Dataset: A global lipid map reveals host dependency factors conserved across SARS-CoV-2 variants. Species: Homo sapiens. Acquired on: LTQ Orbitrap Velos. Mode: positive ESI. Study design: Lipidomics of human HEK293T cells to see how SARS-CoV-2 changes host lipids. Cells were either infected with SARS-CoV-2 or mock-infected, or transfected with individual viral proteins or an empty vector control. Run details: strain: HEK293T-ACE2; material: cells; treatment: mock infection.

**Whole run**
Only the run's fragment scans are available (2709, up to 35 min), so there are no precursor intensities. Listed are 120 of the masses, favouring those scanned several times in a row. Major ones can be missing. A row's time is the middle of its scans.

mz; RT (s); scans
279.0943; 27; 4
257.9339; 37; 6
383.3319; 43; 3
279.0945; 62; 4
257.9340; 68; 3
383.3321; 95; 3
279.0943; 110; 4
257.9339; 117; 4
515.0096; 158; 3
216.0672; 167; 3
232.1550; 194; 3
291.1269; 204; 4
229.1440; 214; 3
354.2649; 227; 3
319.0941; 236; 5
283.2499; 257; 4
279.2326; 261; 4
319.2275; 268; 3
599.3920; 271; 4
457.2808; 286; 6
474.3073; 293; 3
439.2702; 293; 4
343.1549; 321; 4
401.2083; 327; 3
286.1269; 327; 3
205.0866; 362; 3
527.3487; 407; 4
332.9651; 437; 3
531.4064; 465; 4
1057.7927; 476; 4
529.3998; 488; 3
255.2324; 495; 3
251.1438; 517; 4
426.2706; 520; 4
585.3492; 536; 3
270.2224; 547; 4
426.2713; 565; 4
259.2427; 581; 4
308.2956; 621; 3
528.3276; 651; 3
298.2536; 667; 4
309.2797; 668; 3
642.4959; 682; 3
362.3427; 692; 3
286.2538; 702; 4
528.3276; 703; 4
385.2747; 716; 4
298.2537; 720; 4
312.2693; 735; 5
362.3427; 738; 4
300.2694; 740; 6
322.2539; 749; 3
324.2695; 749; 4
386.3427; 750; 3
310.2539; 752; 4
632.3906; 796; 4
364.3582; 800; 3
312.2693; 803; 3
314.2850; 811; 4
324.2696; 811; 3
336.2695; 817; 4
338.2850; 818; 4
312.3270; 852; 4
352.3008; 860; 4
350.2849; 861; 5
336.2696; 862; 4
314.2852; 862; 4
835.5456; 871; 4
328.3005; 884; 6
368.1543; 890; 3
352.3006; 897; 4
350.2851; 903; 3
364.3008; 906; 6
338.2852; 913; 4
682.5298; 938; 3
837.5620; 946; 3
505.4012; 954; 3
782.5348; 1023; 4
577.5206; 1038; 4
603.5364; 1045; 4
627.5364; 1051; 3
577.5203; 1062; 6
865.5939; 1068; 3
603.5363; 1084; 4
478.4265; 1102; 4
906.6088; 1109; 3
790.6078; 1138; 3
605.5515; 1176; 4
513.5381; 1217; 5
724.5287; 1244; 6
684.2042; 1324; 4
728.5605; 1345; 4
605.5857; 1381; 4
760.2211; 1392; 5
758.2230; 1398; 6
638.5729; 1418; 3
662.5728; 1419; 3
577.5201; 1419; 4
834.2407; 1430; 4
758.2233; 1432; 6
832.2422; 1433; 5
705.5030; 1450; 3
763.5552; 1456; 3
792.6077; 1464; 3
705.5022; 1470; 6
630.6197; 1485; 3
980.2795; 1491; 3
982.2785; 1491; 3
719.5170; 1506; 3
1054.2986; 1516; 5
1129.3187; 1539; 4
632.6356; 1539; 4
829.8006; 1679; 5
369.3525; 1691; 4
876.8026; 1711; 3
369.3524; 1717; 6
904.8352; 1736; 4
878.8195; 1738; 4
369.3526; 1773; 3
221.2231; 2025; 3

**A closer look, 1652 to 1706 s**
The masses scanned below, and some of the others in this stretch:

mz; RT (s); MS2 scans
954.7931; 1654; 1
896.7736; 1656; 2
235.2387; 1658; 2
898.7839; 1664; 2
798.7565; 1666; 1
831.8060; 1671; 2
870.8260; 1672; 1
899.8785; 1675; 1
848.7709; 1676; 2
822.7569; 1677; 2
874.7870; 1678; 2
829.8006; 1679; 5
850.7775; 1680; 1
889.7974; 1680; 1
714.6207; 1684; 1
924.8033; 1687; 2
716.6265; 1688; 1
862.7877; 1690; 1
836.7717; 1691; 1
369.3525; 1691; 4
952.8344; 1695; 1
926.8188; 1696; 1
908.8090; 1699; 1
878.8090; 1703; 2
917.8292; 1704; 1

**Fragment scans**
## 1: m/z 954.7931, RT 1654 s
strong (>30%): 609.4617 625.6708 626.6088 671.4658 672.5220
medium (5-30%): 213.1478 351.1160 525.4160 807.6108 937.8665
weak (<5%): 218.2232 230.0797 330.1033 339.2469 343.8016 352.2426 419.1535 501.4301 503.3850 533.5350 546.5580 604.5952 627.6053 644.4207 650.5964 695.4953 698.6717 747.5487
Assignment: Ion formula probably C63H104NO5+. This ion alone may not settle the call.

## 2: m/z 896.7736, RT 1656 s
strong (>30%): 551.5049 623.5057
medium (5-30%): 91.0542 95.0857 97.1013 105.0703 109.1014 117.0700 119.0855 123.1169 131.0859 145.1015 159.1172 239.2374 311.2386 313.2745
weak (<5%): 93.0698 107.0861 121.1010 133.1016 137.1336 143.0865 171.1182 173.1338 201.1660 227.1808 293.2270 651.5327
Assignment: Lipid: TG 54:6 (C57H98O6, [M+NH4]+).
Peak formulas, by exact mass: 623.5057 C41H67O4+ | 551.5049 C35H67O4+ | 313.2745 C19H37O3+ | 311.2386 C22H31O+ | 293.2270 C22H29+ | 239.2374 C16H31O+ | 159.1172 C12H15+ | 145.1015 C11H13+ | 143.0865 C11H11+ | 133.1016 C10H13+ | 131.0859 C10H11+ | 123.1169 C9H15+ | 121.1010 C9H13+ | 119.0855 C9H11+ | 117.0700 C9H9+ | 109.1014 C8H13+ | 105.0703 C8H9+ | 97.1013 C7H13+ | 95.0857 C7H11+ | 93.0698 C7H9+ | 91.0542 C7H7+

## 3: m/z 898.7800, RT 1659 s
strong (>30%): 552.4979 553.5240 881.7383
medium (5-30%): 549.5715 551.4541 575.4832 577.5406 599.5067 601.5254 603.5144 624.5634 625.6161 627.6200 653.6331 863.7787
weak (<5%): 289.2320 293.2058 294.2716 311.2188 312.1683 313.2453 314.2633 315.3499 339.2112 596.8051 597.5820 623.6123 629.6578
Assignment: Ion formula probably C57H102NO6+. The selected precursor is its M+2 isotope peak.

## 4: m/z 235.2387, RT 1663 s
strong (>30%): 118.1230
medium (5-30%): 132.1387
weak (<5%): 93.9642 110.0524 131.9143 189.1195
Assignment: Ion formula probably C12H31N2O2+.
Peak formulas, by exact mass: 132.1387 C7H18NO+ | 118.1230 C6H16NO+

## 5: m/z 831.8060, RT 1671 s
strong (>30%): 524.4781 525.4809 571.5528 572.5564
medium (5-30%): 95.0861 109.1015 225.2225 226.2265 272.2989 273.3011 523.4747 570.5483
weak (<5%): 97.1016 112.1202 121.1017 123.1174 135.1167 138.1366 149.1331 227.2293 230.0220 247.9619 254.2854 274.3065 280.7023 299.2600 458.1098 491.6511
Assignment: Small ions: 109.1015 C8H13+, 95.0861 C7H11+. Formula: undetermined. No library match.

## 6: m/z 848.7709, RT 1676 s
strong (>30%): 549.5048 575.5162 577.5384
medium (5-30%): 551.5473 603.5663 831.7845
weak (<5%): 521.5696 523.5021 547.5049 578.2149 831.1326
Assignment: Ion formula probably C53H102NO6+.

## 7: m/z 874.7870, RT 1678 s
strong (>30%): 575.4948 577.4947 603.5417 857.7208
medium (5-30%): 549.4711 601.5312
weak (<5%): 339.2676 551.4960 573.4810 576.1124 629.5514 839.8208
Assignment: The ion is C55H104NO6+.

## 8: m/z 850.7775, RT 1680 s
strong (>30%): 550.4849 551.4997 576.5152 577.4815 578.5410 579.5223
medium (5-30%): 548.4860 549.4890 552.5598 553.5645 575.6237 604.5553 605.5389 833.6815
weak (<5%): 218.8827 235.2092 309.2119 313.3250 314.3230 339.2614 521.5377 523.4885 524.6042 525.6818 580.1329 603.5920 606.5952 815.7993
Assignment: Ion formula probably C53H102NO6+. The selected precursor is its M+2 isotope peak.

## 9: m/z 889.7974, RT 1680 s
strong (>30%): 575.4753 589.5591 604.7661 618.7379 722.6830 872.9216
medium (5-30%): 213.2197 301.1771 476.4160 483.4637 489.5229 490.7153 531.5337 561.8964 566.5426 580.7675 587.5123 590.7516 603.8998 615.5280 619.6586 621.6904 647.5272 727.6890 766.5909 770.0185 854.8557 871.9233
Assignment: Ion formula probably C55H105N2O6+. This ion alone may not settle the call.

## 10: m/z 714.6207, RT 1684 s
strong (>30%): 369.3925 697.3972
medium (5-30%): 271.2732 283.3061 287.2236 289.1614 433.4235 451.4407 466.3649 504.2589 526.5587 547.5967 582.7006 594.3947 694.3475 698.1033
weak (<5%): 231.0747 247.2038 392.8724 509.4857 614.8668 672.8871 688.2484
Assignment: Ion formula probably C49H80NO2+. This scan alone may not settle the call.

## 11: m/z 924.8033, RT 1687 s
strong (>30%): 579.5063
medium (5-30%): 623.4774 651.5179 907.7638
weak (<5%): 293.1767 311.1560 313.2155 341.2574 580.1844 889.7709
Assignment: Ion formula probably C59H106NO6+.

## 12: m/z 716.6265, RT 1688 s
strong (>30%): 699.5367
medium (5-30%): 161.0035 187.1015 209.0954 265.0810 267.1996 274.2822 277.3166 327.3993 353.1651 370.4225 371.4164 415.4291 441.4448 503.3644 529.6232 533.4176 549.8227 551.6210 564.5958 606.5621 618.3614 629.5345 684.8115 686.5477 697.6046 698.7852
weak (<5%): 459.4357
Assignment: Ion formula probably C49H80NO2+. The selected precursor is its M+2 isotope peak.

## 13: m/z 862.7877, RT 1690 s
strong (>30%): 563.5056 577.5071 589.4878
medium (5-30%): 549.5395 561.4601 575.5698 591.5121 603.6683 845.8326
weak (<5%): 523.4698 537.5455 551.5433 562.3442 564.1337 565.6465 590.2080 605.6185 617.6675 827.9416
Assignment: The ion is C54H104NO6+. Likely class: Glycerolipids.
Peak formulas, by exact mass: 577.5071 C36H67NO4+• | 563.5056 C36H67O4+

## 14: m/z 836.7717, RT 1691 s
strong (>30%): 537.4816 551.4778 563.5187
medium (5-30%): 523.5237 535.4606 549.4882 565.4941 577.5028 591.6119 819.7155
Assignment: Ion formula probably C52H102NO6+. Some main peaks are unassigned, so the spectrum may be mixed.

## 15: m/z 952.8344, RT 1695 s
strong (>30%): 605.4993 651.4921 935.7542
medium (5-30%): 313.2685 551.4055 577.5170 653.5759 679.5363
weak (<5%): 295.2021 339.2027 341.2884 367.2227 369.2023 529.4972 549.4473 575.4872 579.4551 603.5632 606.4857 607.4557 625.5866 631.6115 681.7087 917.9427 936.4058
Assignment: Ion formula probably C61H110NO6+. Some main peaks are unassigned, so the spectrum may be mixed.

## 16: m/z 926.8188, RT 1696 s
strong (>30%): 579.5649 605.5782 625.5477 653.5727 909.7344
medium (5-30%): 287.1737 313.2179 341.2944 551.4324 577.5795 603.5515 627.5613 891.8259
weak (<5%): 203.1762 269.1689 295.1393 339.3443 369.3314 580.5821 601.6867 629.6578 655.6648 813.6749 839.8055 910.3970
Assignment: The ion is C59H108NO6+.

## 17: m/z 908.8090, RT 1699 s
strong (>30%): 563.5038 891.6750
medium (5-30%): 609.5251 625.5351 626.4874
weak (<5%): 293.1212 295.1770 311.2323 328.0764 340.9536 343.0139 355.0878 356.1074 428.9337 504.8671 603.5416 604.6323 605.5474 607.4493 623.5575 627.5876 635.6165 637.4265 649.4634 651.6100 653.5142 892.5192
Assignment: Ion formula probably C59H106NO5+.
Peak formulas, by exact mass: 609.5251 C41H69O3+ | 563.5038 C36H67O4+

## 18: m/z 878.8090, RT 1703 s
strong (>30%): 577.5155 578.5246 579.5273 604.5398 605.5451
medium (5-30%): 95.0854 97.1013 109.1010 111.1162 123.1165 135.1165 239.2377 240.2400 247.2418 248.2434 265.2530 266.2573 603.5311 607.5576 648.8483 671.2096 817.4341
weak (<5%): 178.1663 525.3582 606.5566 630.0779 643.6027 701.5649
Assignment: Ion formula probably C55H106NO6+. The selected precursor is its M+2 isotope peak.

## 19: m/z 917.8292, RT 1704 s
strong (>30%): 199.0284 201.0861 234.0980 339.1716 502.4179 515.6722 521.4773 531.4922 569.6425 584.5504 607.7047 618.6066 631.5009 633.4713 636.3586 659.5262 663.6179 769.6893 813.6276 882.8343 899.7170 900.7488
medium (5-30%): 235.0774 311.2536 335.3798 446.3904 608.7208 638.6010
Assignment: Ion formula probably C57H109N2O6+. This ion alone may not settle the call.

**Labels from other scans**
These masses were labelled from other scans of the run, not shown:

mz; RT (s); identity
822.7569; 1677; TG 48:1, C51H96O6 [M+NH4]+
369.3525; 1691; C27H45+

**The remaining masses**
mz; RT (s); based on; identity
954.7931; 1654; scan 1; tentatively C63H104NO5+
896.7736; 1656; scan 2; TG 54:6, C57H98O6 [M+NH4]+
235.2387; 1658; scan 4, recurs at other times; tentatively C12H31N2O2+ (perhaps background, or a peak's tail)
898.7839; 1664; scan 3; perhaps an isotope peak of C57H102NO6+
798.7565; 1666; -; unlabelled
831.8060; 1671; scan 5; unlabelled
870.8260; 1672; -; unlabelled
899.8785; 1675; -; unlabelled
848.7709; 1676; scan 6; tentatively C53H102NO6+
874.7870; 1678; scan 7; probably C55H104NO6+
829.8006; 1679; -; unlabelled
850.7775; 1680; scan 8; perhaps an isotope peak of C53H102NO6+
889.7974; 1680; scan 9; tentatively C55H105N2O6+
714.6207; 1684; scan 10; tentatively C49H80NO2+
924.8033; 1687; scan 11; tentatively C59H106NO6+
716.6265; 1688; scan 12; perhaps an isotope peak of C49H80NO2+
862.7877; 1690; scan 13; C54H104NO6+
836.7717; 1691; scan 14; tentatively C52H102NO6+ (the spectrum may be mixed)
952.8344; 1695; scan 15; tentatively C61H110NO6+ (the spectrum may be mixed)
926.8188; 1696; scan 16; probably C59H108NO6+
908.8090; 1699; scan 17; tentatively C59H106NO5+
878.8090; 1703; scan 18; perhaps an isotope peak of C55H106NO6+
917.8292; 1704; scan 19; tentatively C57H109N2O6+